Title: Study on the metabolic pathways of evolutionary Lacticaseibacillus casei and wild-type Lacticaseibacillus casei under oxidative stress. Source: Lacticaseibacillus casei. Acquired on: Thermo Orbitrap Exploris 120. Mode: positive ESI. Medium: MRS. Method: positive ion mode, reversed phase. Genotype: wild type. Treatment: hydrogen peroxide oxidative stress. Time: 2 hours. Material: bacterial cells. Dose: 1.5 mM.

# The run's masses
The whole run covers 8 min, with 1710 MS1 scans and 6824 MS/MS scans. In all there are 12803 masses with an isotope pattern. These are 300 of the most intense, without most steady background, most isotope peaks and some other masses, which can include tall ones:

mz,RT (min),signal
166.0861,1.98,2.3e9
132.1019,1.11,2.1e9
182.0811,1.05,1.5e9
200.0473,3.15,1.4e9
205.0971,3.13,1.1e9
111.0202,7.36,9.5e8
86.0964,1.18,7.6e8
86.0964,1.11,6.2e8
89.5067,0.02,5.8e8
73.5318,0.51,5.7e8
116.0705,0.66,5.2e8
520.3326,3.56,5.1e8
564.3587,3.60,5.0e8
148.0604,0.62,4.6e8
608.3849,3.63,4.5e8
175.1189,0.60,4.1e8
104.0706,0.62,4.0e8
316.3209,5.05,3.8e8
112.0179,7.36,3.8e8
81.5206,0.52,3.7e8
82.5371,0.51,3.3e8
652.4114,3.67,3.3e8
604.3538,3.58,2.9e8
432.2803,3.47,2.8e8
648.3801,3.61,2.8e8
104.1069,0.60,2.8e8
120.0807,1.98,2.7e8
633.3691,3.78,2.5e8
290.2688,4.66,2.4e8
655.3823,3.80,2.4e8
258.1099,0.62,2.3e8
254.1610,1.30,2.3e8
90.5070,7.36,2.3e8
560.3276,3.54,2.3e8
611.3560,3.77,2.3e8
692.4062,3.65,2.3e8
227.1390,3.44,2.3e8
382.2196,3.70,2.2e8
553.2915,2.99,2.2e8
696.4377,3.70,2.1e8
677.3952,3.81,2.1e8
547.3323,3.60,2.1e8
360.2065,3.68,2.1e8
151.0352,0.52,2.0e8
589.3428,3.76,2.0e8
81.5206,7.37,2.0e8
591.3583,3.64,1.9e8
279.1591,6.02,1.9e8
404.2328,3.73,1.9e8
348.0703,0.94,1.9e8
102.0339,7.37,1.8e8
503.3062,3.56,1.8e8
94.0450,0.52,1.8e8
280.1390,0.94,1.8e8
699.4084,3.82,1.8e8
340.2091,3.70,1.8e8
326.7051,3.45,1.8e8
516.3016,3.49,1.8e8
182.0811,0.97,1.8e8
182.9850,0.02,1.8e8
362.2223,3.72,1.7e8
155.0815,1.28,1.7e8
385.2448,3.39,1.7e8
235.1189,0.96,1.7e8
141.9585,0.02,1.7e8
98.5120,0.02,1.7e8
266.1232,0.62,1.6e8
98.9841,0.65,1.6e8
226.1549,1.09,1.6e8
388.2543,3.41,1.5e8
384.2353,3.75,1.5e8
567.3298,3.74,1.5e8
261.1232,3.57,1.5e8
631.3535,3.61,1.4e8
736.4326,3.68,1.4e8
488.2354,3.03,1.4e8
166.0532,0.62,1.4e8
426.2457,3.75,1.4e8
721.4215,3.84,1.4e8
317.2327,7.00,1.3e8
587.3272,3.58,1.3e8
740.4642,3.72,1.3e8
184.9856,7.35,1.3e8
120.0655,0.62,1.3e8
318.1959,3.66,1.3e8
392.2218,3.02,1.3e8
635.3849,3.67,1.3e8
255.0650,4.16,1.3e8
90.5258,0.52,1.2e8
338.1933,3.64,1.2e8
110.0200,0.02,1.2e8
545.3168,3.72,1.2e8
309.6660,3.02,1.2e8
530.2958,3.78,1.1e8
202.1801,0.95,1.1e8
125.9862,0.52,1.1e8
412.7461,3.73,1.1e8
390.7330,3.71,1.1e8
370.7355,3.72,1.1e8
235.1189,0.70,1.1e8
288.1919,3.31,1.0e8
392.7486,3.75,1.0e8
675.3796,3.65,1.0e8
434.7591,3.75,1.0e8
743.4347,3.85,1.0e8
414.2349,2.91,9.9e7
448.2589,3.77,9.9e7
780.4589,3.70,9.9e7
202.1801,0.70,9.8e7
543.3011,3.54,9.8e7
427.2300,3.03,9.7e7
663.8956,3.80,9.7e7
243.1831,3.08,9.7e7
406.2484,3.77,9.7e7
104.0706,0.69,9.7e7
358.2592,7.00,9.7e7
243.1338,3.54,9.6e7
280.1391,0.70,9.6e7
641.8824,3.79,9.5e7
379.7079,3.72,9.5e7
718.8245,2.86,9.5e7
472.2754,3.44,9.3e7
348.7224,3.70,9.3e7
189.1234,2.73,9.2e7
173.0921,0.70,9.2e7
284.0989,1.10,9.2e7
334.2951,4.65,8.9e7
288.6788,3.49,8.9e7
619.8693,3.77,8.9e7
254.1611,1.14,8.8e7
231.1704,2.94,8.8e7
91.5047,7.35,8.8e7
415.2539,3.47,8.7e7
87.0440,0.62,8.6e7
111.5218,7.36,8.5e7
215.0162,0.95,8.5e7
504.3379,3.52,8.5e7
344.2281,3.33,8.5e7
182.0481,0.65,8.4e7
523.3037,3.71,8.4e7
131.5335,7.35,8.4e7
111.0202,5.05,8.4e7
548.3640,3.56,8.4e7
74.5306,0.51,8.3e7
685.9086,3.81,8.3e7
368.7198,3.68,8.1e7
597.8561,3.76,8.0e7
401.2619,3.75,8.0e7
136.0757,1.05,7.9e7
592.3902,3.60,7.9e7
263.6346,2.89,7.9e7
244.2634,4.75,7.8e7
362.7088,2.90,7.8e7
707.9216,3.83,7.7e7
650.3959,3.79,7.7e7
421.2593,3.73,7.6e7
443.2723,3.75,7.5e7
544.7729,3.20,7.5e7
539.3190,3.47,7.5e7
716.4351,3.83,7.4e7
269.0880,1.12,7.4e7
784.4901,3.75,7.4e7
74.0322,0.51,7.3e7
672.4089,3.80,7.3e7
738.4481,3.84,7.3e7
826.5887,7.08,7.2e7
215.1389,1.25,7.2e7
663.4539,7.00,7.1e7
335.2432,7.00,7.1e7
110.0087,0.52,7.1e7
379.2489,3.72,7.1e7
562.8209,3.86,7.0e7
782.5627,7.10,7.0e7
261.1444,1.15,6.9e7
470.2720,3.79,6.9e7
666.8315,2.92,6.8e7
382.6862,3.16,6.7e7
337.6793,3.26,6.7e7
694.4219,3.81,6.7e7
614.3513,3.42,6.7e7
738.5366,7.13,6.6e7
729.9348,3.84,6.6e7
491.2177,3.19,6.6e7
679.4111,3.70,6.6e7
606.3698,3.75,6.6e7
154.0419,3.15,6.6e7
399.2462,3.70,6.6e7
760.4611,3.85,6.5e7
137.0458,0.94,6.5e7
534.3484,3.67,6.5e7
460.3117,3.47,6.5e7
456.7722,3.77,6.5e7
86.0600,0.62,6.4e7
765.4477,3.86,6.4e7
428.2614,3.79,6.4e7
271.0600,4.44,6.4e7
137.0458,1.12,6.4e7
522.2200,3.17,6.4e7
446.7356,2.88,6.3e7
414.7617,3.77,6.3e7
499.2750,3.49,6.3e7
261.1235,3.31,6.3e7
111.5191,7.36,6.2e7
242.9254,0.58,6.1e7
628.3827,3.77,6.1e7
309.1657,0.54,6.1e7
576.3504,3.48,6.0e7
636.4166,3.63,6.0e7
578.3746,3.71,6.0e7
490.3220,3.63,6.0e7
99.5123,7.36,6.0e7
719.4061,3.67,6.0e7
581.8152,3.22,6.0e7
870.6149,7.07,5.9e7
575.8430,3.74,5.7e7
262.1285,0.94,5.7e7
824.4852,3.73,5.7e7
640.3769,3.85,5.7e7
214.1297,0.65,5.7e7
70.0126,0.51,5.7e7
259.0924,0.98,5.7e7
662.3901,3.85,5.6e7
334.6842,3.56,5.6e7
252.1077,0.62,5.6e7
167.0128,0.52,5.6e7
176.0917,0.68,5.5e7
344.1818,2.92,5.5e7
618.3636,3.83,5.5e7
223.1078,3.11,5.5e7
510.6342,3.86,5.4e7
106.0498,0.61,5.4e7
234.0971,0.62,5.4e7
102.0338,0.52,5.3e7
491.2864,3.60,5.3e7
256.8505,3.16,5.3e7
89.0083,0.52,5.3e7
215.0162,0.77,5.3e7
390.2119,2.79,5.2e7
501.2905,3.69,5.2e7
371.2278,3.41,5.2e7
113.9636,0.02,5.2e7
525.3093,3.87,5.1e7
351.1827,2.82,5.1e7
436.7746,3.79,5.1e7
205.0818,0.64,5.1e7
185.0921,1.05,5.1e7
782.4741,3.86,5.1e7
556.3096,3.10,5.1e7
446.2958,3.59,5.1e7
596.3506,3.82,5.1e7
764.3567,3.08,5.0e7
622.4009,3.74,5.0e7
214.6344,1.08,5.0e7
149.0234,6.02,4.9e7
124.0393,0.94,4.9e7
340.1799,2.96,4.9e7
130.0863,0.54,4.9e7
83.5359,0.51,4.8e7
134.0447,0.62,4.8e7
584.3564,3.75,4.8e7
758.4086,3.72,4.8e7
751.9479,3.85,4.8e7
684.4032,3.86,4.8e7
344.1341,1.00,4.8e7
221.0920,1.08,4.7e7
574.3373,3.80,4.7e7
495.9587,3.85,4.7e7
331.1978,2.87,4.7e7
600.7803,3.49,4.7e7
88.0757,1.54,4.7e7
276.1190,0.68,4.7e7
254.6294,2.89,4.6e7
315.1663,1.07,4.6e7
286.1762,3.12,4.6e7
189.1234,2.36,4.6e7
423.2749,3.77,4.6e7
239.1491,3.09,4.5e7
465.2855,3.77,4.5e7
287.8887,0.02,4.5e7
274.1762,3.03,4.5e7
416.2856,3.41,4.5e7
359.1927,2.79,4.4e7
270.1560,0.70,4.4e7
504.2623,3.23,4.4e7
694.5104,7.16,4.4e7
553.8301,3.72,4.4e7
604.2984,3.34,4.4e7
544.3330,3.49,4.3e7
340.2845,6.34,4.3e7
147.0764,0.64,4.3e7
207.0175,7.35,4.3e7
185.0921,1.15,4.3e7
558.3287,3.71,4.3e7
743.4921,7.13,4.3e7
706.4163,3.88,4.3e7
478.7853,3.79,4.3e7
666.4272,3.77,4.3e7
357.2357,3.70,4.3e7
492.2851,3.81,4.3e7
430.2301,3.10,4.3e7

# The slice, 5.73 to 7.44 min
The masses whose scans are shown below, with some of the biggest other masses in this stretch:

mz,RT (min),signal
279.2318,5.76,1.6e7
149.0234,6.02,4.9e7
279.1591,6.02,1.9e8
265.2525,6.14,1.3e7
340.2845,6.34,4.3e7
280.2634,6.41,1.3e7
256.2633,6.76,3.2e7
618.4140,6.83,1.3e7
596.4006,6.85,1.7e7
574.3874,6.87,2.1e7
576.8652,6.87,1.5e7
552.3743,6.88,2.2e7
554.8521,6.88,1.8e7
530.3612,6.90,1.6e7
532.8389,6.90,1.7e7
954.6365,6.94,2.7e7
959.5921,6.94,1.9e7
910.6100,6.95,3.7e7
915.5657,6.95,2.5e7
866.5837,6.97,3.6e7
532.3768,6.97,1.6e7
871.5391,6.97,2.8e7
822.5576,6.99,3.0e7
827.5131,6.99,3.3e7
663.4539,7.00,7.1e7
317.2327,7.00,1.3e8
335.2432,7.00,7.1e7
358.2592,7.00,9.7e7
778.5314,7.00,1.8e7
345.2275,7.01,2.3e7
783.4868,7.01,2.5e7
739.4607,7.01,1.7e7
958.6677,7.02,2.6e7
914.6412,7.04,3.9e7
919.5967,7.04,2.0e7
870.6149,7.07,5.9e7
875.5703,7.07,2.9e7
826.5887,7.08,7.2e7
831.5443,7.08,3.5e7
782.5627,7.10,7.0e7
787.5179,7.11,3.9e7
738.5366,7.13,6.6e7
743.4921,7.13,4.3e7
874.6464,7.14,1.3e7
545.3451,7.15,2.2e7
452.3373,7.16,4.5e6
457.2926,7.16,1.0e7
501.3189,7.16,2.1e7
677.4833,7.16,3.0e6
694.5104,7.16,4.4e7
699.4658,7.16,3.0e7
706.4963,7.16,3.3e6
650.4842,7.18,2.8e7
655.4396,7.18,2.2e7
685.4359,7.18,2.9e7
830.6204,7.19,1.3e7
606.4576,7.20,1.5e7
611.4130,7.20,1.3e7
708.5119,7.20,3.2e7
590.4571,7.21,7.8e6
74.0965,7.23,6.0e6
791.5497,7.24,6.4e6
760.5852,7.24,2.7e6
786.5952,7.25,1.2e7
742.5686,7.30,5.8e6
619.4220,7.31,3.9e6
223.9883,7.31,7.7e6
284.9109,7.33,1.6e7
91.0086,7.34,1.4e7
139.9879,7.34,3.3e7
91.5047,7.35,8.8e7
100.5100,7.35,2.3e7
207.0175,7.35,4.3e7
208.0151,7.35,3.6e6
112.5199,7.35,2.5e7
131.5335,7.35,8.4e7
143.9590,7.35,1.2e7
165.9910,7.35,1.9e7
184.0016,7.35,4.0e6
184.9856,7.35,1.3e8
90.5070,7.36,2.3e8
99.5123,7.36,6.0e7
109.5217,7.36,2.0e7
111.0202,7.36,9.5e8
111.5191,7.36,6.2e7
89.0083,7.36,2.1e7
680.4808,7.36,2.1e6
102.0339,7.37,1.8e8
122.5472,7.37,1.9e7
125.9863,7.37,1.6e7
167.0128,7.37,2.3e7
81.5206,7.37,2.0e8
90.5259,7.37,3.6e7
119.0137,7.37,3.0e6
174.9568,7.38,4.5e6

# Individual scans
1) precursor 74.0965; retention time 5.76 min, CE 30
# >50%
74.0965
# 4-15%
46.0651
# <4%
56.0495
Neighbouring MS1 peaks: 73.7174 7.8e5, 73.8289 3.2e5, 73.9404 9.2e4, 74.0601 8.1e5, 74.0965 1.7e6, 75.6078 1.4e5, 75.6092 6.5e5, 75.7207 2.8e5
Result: Composition C4H12N+; not identified further. Confidence 1.00. The spectrum may be mixed.
Fragment ions:
- 74.0965 precursor
- 46.0651 C2H8N+

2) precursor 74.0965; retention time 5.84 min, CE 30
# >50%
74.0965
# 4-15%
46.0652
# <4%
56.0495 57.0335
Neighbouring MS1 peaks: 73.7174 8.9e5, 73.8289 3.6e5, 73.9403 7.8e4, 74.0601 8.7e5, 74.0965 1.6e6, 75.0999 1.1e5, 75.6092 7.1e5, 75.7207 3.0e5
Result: Composition C4H12N+; not identified further. Confidence 1.00. The spectrum may be mixed.
Fragment ions:
- 74.0965 precursor
- 46.0652 C2H8N+

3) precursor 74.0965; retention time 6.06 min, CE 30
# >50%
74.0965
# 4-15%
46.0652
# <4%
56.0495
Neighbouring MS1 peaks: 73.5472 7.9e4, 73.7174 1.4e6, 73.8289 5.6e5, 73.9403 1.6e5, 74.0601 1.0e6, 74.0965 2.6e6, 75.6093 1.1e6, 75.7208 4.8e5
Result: Composition C4H12N+; not identified further. Confidence 1.00. Likely class: Organonitrogen compounds. The spectrum may be mixed.
Fragment ions:
- 74.0965 precursor
- 46.0652 C2H8N+

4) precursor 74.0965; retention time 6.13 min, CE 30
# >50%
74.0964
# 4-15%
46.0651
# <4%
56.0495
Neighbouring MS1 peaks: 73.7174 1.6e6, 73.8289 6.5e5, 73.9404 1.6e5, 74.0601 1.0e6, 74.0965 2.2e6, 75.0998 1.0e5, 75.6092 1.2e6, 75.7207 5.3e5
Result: Composition C4H12N+; not identified further. Confidence 1.00. The spectrum may be mixed.
Fragment ions:
- 74.0964 precursor
- 46.0651 C2H8N+

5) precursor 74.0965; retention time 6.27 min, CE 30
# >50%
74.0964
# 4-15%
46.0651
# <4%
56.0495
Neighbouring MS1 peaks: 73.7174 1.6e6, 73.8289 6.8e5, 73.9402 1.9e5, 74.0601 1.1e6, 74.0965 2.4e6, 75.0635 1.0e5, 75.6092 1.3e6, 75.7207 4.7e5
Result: Composition C4H12N+; not identified further. Confidence 1.00. The spectrum may be mixed.
Fragment ions:
- 74.0964 precursor
- 46.0651 C2H8N+

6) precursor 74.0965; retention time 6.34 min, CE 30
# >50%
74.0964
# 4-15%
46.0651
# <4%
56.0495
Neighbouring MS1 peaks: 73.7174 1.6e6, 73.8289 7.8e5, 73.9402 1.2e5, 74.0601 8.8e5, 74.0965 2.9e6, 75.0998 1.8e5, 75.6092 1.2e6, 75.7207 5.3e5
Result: Composition C4H12N+; not identified further. Confidence 1.00. Likely class: Organonitrogen compounds. The spectrum may be mixed.
Fragment ions:
- 74.0964 precursor
- 46.0651 C2H8N+

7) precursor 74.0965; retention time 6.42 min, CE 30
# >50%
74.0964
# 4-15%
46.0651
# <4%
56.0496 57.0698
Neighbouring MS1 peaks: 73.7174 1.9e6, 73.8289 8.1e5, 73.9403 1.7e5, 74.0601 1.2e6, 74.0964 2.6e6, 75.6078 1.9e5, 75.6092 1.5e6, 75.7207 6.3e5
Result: Composition C4H12N+; not identified further. Confidence 1.00. The spectrum may be mixed.
Fragment ions:
- 74.0964 precursor
- 57.0698 C4H9+
- 46.0651 C2H8N+

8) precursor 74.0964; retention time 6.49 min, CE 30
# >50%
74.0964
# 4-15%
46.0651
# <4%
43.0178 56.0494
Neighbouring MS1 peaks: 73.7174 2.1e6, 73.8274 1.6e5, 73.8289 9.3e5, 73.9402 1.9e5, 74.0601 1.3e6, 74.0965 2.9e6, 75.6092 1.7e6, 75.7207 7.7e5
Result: Composition C4H12N+; not identified further. Confidence 1.00. The spectrum may be mixed.
Fragment ions:
- 74.0964 precursor
- 46.0651 C2H8N+

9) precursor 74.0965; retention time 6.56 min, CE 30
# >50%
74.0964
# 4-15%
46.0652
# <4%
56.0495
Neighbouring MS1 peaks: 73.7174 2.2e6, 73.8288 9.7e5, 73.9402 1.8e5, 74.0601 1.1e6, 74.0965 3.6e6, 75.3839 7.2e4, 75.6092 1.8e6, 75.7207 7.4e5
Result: Composition C4H12N+; not identified further. Confidence 1.00. The spectrum may be mixed.
Fragment ions:
- 74.0964 precursor
- 46.0652 C2H8N+

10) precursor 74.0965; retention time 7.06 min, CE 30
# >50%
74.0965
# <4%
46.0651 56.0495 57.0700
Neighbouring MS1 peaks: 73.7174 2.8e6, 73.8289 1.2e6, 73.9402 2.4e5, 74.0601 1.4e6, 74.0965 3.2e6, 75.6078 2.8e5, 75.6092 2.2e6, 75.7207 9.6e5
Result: Composition C4H12N+; not identified further. Confidence 1.00. The spectrum may be mixed.
Fragment ions:
- 74.0965 precursor
- 57.0700 C4H9+
- 46.0651 C2H8N+

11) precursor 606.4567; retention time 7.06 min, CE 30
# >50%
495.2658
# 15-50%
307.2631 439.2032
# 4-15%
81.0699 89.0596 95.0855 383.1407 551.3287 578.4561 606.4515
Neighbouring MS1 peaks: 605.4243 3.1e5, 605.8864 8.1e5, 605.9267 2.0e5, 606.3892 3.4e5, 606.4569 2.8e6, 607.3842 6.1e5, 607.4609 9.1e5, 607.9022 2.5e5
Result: Composition C32H64NO9+; not identified further. This scan alone may not settle the call. Some main peaks are unassigned, so the spectrum may be mixed.

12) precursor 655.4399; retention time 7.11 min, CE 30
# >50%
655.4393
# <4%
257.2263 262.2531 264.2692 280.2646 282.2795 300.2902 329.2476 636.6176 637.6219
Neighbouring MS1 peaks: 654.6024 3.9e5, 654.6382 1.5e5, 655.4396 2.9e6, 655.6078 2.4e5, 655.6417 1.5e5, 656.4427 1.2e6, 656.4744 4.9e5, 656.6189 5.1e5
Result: Likely formula C34H64O10 ([M+Na]+, ion C34H64NaO10+). Another ion of the same compound would help confirm this. Confidence 0.88.
Fragment ions:
- 655.4393 precursor
- 329.2476 C22H33O2+
- 257.2263 C19H29+

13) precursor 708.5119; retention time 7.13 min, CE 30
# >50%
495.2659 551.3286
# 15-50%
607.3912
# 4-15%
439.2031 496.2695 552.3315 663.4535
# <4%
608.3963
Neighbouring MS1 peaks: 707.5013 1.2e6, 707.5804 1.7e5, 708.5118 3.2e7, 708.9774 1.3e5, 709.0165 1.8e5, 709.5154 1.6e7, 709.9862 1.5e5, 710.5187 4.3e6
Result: Ranked ion formulas (unconfirmed): C44H71NO4P+, score 0.29.

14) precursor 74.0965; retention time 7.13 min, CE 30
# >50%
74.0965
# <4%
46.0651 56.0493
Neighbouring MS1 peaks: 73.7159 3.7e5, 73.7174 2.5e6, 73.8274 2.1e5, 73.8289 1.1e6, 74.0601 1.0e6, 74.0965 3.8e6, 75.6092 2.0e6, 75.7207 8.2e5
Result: Composition C4H12N+; not identified further. Confidence 1.00. The spectrum may be mixed.
Fragment ions:
- 74.0965 precursor
- 46.0651 C2H8N+

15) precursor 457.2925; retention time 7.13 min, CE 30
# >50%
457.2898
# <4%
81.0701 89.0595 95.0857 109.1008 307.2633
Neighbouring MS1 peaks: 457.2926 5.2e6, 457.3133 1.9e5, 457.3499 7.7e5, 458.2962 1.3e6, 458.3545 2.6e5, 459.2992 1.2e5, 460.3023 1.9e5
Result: Likely formula C26H42O5 ([M+Na]+, ion C26H42NaO5+). Confidence 0.91. Likely class: Prenol lipids. Another ion of the same compound would help confirm this.
Fragment ions:
- 457.2898 precursor
- 307.2633 C20H35O2+
- 109.1008 C8H13+
- 95.0857 C7H11+
- 81.0701 C6H9+

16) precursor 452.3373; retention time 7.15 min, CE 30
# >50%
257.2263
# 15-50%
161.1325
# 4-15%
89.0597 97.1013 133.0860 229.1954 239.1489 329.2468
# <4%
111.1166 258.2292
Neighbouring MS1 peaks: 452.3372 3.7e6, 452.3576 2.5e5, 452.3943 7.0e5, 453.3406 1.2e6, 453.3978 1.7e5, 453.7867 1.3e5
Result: Elutes with scan 15, and the two masses fit one molecule, C26H42O5, as [M+Na]+ there and [M+NH4]+ here. The ion is then C26H46NO5+.
Chance of each structure for C26H42O5 [M+NH4]+:
- CC(C)C1=CC2=C(CC1)C1(C)CCCC(C)(C(=O)OCCOCCOCCO)C1CC2 (0.39)
- C=CC1(C)CCC2C(=CCC3C(C)(C(=O)OCCOCCOCCO)CCCC23C)C1 (0.17)
- something else (0.44)
Fragment ions:
- 257.2263 C19H29+
- 229.1954 C17H25+
- 161.1325 C12H17+
- 97.1013 C7H13+

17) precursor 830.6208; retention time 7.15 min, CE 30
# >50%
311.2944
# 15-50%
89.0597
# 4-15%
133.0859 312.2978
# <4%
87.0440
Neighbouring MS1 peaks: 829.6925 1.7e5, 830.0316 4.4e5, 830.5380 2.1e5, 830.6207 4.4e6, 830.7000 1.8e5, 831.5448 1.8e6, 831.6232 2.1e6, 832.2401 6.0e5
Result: [M+NH4]+ of C42H84O14; probably CCCCCCCCCCCCCCCCCC(=O)OCCOCCOCCOCCOCCOCCOCCOCCOCCOCCOCCOCCO or a near isomer. Confidence 0.73.
Fragment ions:
- 311.2944 C20H39O2+
- 133.0859 C6H13O3+
- 89.0597 C4H9O2+

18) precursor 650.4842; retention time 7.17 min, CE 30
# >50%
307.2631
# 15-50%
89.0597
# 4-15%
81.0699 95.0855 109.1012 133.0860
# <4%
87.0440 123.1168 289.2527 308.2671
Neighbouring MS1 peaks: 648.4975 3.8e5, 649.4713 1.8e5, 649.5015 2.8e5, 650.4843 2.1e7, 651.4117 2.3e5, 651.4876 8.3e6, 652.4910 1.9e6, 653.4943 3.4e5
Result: Appears at about the same time as scan 12, and the two masses fit one molecule, C34H64O10, as [M+Na]+ there and [M+NH4]+ here. So this ion is probably C34H68NO10+.
Chance of each structure for C34H64O10 [M+NH4]+:
- CCCCCC=CCC=CCCCCCCCC(=O)OCCOCCOCCOCCOCCOCCOCCOCCO (in silico) (0.19)
- something else (0.81)
Fragment ions:
- 307.2631 C20H35O2+
- 109.1012 C8H13+
- 95.0855 C7H11+
- 81.0699 C6H9+

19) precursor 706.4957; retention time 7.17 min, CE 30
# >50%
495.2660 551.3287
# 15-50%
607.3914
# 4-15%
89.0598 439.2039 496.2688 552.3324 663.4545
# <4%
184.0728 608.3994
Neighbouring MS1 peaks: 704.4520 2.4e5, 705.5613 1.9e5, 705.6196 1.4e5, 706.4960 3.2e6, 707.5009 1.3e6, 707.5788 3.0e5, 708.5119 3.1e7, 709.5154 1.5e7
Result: Ranked ion formulas (unconfirmed): C44H69NO4P+, score 0.33.

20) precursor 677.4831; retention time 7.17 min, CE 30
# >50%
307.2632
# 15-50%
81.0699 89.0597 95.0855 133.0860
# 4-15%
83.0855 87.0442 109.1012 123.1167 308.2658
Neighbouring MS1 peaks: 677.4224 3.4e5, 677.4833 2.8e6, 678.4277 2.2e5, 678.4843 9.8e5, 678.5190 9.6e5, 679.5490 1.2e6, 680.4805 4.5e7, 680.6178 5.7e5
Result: Composition C36H69O11+; not identified further. Another ion of the same compound would help confirm this. Confidence 0.91.
Fragment ions:
- 307.2632 C20H35O2+
- 133.0860 C6H13O3+
- 123.1167 C9H15+
- 109.1012 C8H13+
- 95.0855 C7H11+
- 89.0597 C4H9O2+
- 87.0442 C4H7O2+
- 83.0855 C6H11+
- 81.0699 C6H9+

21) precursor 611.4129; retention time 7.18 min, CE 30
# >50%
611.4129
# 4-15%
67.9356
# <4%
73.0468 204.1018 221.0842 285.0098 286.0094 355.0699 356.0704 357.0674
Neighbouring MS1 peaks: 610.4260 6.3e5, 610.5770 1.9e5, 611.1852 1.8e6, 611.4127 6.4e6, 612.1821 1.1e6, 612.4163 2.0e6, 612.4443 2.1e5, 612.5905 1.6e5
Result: Composition C32H60NaO9+; not identified further. Another ion of the same compound would help confirm this.

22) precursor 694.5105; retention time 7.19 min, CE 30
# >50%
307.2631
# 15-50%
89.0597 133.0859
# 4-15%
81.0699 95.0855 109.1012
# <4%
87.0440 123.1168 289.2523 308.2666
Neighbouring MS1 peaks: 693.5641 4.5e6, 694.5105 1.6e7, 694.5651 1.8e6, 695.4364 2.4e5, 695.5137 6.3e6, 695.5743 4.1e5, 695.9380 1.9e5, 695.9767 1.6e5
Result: Elutes with scan 20, and the two masses fit one molecule, C36H68O11, as [M+H]+ there and [M+NH4]+ here. The ion is then C36H72NO11+.
Chance of each structure for C36H68O11 [M+NH4]+:
- CCCCCC=CCC=CCCCCCCCC(=O)OCCOCCOCCOCCOCCOCCOCCOCCOCCO (in silico) (0.22)
- something else (0.78)
Fragment ions:
- 307.2631 C20H35O2+
- 133.0859 C6H13O3+
- 109.1012 C8H13+
- 95.0855 C7H11+
- 89.0597 C4H9O2+
- 81.0699 C6H9+

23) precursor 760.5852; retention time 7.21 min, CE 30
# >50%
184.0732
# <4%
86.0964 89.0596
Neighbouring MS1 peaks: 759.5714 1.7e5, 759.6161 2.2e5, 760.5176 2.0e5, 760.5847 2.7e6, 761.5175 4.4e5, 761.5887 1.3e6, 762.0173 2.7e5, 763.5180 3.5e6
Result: [M+H]+ of PC 34:1, C42H82NO8P (rule-based lipid annotation). Only the total of carbons and double bonds is known.
Fragment ions:
- 184.0732 C5H15NO4P+

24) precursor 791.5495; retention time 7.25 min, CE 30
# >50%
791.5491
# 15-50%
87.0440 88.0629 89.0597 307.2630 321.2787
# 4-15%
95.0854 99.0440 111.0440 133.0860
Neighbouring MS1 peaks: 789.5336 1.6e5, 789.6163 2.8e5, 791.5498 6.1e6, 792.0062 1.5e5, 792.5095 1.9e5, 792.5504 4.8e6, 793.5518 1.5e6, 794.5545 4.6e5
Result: Tentatively CCCCCCCCCCCCCCCCCC(=O)OCCOCCOCCOCCOCCOCCOCCOCCOCCOCCOCCO or a related isomer (C40H80O13, [M+Na]+). Another ion of the same compound would help confirm this. Confidence 0.62.
Fragment ions:
- 791.5491 precursor
- 321.2787 C21H37O2+
- 307.2630 C20H35O2+
- 133.0860 C6H13O3+
- 111.0440 C6H7O2+
- 99.0440 C5H7O2+
- 95.0854 C7H11+
- 89.0597 C4H9O2+
- 87.0440 C4H7O2+

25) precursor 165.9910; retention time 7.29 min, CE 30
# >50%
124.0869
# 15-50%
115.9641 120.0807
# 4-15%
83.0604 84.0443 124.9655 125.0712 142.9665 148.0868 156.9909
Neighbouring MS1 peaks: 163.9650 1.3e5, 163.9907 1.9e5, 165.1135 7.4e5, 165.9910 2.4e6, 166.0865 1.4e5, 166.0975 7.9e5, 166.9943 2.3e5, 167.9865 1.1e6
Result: Reads as inorganic or metal-containing ion. This scan alone may not settle the call. Confidence 0.78.

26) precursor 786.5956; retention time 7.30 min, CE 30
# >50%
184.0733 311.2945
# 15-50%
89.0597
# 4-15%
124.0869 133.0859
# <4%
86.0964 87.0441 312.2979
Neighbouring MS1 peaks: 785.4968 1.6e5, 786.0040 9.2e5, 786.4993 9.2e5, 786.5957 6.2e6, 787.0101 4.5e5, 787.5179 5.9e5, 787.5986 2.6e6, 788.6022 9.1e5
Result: Elutes with scan 24, and together they fit one molecule, C40H80O13, as [M+Na]+ there and [M+NH4]+ here. Without that clue: Low-mass fragments fit 133.0859 C6H13O3+, 124.0869 C6H10N3+, 89.0597 C4H9O2+. Possible markers: 89.0597 (polyethylene glycol unit).

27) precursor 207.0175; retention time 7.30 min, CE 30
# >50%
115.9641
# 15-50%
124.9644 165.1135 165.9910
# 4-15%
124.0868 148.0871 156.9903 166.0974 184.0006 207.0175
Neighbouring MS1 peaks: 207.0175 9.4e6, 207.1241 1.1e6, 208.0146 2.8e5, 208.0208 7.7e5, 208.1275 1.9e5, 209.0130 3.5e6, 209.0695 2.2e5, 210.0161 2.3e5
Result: Not annotated.

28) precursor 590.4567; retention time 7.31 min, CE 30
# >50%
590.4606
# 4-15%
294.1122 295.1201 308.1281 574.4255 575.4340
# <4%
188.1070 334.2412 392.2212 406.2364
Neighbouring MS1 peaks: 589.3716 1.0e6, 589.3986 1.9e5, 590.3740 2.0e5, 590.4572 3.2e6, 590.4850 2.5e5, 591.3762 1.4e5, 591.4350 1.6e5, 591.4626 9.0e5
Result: Ranked ion formulas (unconfirmed): C39H60NO3+, score 0.84. Assuming C39H60NO3+: fragments: 574.4255 C38H56NO3+, 406.2364 C26H32NO3+, 392.2212 C25H30NO3+, 308.1281 C19H18NO3+, 294.1122 C18H16NO3+, 188.1070 C12H14NO+.

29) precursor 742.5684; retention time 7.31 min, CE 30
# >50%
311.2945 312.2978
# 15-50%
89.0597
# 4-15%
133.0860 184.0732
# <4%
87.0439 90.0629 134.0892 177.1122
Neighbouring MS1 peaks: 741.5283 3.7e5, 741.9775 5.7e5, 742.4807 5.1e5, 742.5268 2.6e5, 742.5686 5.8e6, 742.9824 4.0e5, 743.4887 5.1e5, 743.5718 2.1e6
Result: Tentatively CCCCCCCCCCCCCCCCCC(=O)OCCOCCOCCOCCOCCOCCOCCOCCOCCOCCO or a related isomer (C38H76O12, [M+NH4]+). Confidence 0.68. Likely class: Fatty Acyls.
Fragment ions:
- 311.2945 C20H39O2+
- 133.0860 C6H13O3+
- 89.0597 C4H9O2+

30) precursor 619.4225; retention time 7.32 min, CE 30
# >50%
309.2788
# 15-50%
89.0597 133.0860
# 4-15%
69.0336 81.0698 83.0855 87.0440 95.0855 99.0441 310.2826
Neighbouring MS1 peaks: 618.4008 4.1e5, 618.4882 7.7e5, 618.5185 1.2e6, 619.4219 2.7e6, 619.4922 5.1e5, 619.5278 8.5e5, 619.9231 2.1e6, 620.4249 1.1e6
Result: Low-mass fragments fit 133.0860 C6H13O3+, 99.0441 C5H7O2+, 95.0855 C7H11+, 89.0597 C4H9O2+, 87.0440 C4H7O2+, 83.0855 C6H11+, 81.0698 C6H9+, 69.0336 C4H5O+. Possible markers: 133.0860 (polyethylene glycol unit), 89.0597 (polyethylene glycol unit). The spectrum may be mixed.

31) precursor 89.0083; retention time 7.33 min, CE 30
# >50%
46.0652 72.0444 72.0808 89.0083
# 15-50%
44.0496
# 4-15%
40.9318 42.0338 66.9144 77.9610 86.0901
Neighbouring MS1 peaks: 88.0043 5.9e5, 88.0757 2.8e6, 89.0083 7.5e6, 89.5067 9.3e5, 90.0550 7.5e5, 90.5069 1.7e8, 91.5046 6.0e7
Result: Unassigned.

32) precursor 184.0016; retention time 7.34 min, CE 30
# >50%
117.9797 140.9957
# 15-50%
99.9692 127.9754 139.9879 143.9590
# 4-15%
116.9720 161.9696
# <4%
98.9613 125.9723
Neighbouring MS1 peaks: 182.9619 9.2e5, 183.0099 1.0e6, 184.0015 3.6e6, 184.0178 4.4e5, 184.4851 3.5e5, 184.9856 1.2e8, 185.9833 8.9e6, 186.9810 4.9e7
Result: Reads as inorganic or metal-containing ion. Confidence 0.80.

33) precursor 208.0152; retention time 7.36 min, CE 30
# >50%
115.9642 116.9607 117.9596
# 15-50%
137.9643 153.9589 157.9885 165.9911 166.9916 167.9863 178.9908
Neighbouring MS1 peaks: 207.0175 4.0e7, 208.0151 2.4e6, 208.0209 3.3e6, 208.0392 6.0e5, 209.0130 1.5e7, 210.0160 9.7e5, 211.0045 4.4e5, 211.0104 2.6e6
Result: Reads as inorganic or metal-containing ion. Confidence 0.80. The spectrum may be mixed.

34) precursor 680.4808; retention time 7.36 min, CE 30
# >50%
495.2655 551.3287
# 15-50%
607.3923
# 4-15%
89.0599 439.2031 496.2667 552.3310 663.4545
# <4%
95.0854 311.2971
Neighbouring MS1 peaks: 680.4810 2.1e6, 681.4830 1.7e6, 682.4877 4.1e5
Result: [M+NH4]+ of C42H63O4P; best candidate, uncertain: Tris(2,4-di-tert-butylphenyl)phosphate, CC(C)(C)c1ccc(OP(=O)(Oc2ccc(C(C)(C)C)cc2C(C)(C)C)Oc2ccc(C(C)(C)C)cc2C(C)(C)C)c(C(C)(C)C)c1. Confidence 0.63.
Chance of each structure for C42H63O4P [M+NH4]+:
- Tris(2,4-di-tert-butylphenyl)phosphate, CC(C)(C)c1ccc(OP(=O)(Oc2ccc(C(C)(C)C)cc2C(C)(C)C)Oc2ccc(C(C)(C)C)cc2C(C)(C)C)c(C(C)(C)C)c1 (0.63)
- something else (0.37)
Fragment ions:
- 663.4545 C42H64O4P+
- 607.3923 C38H56O4P+
- 551.3287 C34H48O4P+
- 495.2655 C30H40O4P+
- 439.2031 C26H32O4P+

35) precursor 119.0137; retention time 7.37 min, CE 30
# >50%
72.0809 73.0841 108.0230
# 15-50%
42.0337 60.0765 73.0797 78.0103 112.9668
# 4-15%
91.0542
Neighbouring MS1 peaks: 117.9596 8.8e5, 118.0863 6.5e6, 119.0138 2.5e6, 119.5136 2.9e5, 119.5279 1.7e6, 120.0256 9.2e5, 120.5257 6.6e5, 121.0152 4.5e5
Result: Low-mass fragments fit 42.0337 C2H4N+.

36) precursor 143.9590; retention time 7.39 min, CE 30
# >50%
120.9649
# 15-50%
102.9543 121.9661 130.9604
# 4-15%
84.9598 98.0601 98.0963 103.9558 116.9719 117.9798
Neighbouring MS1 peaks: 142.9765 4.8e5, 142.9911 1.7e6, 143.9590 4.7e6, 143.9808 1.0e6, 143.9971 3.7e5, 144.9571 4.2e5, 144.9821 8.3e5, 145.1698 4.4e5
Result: Unknown.

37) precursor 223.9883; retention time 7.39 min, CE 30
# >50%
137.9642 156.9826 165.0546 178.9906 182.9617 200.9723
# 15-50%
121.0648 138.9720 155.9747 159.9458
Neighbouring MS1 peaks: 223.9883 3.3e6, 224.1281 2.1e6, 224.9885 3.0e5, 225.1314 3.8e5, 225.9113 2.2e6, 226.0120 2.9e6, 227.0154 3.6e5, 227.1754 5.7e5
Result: Likely iron adduct ion: FeC7H8N2O3+. Confidence 0.87.

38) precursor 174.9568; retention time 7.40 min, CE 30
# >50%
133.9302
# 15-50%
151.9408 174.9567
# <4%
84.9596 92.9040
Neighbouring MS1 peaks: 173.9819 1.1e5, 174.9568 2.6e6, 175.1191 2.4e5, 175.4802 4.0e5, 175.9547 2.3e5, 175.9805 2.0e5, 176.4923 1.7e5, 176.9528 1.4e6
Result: Reads as inorganic or metal-containing ion. Confidence 0.80.

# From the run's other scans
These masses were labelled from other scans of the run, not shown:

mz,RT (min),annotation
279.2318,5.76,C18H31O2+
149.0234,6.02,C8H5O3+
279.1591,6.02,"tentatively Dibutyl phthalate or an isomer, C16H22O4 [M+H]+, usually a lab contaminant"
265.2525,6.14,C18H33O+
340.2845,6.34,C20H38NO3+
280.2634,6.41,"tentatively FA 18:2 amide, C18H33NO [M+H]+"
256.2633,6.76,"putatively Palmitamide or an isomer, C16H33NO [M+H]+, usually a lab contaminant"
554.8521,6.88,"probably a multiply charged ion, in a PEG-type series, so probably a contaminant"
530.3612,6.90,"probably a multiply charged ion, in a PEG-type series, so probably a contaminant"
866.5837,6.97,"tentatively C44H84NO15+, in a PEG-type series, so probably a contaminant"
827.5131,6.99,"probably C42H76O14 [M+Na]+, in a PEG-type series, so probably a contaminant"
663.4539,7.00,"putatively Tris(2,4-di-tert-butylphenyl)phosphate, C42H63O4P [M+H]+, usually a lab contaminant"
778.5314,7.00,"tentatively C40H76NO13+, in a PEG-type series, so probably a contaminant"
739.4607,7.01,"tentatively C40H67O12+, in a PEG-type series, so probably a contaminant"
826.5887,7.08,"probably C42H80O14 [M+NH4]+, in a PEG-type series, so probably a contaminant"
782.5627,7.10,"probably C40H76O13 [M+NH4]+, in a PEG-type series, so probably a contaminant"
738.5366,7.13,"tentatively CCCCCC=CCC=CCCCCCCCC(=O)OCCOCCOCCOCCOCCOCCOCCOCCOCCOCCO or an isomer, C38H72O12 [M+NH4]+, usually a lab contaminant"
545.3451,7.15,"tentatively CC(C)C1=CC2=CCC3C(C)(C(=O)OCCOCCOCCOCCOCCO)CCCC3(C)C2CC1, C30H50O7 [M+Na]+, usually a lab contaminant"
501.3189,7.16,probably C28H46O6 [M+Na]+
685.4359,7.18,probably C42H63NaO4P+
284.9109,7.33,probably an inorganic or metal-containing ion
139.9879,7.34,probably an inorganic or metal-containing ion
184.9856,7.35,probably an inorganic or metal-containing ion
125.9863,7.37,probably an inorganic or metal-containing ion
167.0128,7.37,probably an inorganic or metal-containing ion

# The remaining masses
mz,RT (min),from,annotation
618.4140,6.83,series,"probably an ethoxylated polymer, in a series 44.026 Da apart in neutral mass"
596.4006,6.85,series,"probably an ethoxylated polymer, in a series 44.026 Da apart in neutral mass"
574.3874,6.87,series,"probably an ethoxylated polymer, in a series 44.026 Da apart in neutral mass"
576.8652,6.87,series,"probably an ethoxylated polymer, in a series 44.026 Da apart in neutral mass"
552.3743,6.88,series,"probably an ethoxylated polymer, in a series 44.026 Da apart in neutral mass"
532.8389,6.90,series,"probably an ethoxylated polymer, in a series 44.026 Da apart in neutral mass"
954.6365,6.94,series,"probably an ethoxylated polymer, in a series 44.026 Da apart in neutral mass"
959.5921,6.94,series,"probably an ethoxylated polymer, in a series 44.026 Da apart in neutral mass"
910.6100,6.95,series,"probably an ethoxylated polymer, in a series 44.026 Da apart in neutral mass"
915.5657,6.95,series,"probably an ethoxylated polymer, in a series 44.026 Da apart in neutral mass"
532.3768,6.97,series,"probably an ethoxylated polymer, in a series 44.026 Da apart in neutral mass"
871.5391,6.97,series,"probably an ethoxylated polymer, in a series 44.026 Da apart in neutral mass"
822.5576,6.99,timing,"probably [M+NH4]+ of the molecule that gives 827.5131 (C42H76O14), in a PEG-type series, so probably a contaminant"
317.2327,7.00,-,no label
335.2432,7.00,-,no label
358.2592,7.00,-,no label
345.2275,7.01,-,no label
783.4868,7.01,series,"probably an ethoxylated polymer, in a series 44.026 Da apart in neutral mass"
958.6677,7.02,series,"probably an ethoxylated polymer, in a series 44.026 Da apart in neutral mass"
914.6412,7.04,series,"probably an ethoxylated polymer, in a series 44.026 Da apart in neutral mass"
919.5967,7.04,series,"probably an ethoxylated polymer, in a series 44.026 Da apart in neutral mass"
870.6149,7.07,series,"probably an ethoxylated polymer, in a series 44.026 Da apart in neutral mass"
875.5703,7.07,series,"probably an ethoxylated polymer, in a series 44.026 Da apart in neutral mass"
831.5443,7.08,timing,"probably [M+Na]+ of the molecule that gives 826.5887 (C42H80O14), in a PEG-type series, so probably a contaminant"
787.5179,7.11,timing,"probably [M+Na]+ of the molecule that gives 782.5627 (C40H76O13), in a PEG-type series, so probably a contaminant"
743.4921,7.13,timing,"probably [M+Na]+ of the molecule that gives 738.5366 (C38H72O12), usually a lab contaminant"
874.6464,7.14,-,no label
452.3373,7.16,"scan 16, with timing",probably [M+NH4]+ of the molecule that gives 457.2926 (C26H42O5)
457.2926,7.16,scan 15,probably C26H42O5 [M+Na]+
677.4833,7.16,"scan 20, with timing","probably [M+H]+ of the molecule that gives 694.5104 (C36H68O11), in a PEG-type series, so probably a contaminant"
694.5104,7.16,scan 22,"probably C36H68O11 [M+NH4]+, in a PEG-type series, so probably a contaminant"
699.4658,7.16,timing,"probably [M+Na]+ of the molecule that gives 694.5104 (C36H68O11), in a PEG-type series, so probably a contaminant"
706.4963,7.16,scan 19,no label
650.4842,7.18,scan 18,"probably C34H64O10 [M+NH4]+, in a PEG-type series, so probably a contaminant"
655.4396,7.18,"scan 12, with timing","probably [M+Na]+ of the molecule that gives 650.4842 (C34H64O10), in a PEG-type series, so probably a contaminant"
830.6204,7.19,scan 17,"likely CCCCCCCCCCCCCCCCCC(=O)OCCOCCOCCOCCOCCOCCOCCOCCOCCOCCOCCOCCO or an isomer, C42H84O14 [M+NH4]+, usually a lab contaminant"
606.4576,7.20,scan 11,"probably C32H64NO9+ (the spectrum may be mixed), in a PEG-type series, so probably a contaminant"
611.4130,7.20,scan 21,"probably C32H60NaO9+, in a PEG-type series, so probably a contaminant"
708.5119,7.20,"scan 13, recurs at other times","no label (perhaps background, or a peak's tail)"
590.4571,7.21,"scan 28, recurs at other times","no label (perhaps background, or a peak's tail)"
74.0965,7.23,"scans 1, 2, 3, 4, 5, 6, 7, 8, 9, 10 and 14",C4H12N+ (the spectrum may be mixed)
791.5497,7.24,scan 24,"tentatively CCCCCCCCCCCCCCCCCC(=O)OCCOCCOCCOCCOCCOCCOCCOCCOCCOCCOCCO or an isomer, C40H80O13 [M+Na]+, usually a lab contaminant"
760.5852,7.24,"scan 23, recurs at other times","PC 34:1, C42H82NO8P [M+H]+ (perhaps background, or a peak's tail)"
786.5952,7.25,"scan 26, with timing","probably [M+NH4]+ of the molecule that gives 791.5497 (C40H80O13), usually a lab contaminant"
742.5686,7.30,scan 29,"tentatively CCCCCCCCCCCCCCCCCC(=O)OCCOCCOCCOCCOCCOCCOCCOCCOCCOCCO or an isomer, C38H76O12 [M+NH4]+, usually a lab contaminant"
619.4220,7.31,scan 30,no label
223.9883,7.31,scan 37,probably an iron adduct ion
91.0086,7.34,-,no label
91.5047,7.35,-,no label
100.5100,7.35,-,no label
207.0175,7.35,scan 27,no label
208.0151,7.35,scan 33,probably an inorganic or metal-containing ion
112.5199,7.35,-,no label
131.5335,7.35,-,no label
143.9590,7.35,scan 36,no label
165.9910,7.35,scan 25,probably an inorganic or metal-containing ion
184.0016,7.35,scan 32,probably an inorganic or metal-containing ion
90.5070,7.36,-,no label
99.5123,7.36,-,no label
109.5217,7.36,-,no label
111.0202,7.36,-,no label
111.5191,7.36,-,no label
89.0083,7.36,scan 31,no label
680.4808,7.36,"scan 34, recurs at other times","tentatively Tris(2,4-di-tert-butylphenyl)phosphate, C42H63O4P [M+NH4]+, usually a lab contaminant (perhaps background, or a peak's tail)"
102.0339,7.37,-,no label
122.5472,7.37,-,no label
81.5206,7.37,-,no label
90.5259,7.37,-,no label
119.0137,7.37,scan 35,no label
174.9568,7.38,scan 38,probably an inorganic or metal-containing ion

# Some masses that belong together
- At 6.99 min, 2 masses probably come from one molecule, C42H76O14, in a PEG-type series, so probably a contaminant: 827.5131 [M+Na]+ and 822.5576 [M+NH4]+.
- At 7.08 min, 2 masses probably come from one molecule, C42H80O14, in a PEG-type series, so probably a contaminant: 826.5887 [M+NH4]+ and 831.5443 [M+Na]+.
- At 7.10 min, 2 masses probably come from one molecule, C40H76O13, in a PEG-type series, so probably a contaminant: 782.5627 [M+NH4]+ and 787.5179 [M+Na]+.
- At 7.13 min, 2 masses probably come from one molecule, tentatively CCCCCC=CCC=CCCCCCCCC(=O)OCCOCCOCCOCCOCCOCCOCCOCCOCCOCCO or an isomer (C38H72O12), usually a lab contaminant: 738.5366 [M+NH4]+ and 743.4921 [M+Na]+.
- At 7.16 min, 3 masses probably come from one molecule, C36H68O11, in a PEG-type series, so probably a contaminant: 694.5104 [M+NH4]+, 677.4833 [M+H]+ and 699.4658 [M+Na]+.
- At 7.16 min, 2 masses probably come from one molecule, C26H42O5: 457.2926 [M+Na]+ and 452.3373 [M+NH4]+.
- At 7.18 min, 2 masses probably come from one molecule, C34H64O10, in a PEG-type series, so probably a contaminant: 650.4842 [M+NH4]+ and 655.4396 [M+Na]+.
- At 7.24 min, 2 masses probably come from one molecule, tentatively CCCCCCCCCCCCCCCCCC(=O)OCCOCCOCCOCCOCCOCCOCCOCCOCCOCCOCCO or an isomer (C40H80O13), usually a lab contaminant: 791.5497 [M+Na]+ and 786.5952 [M+NH4]+.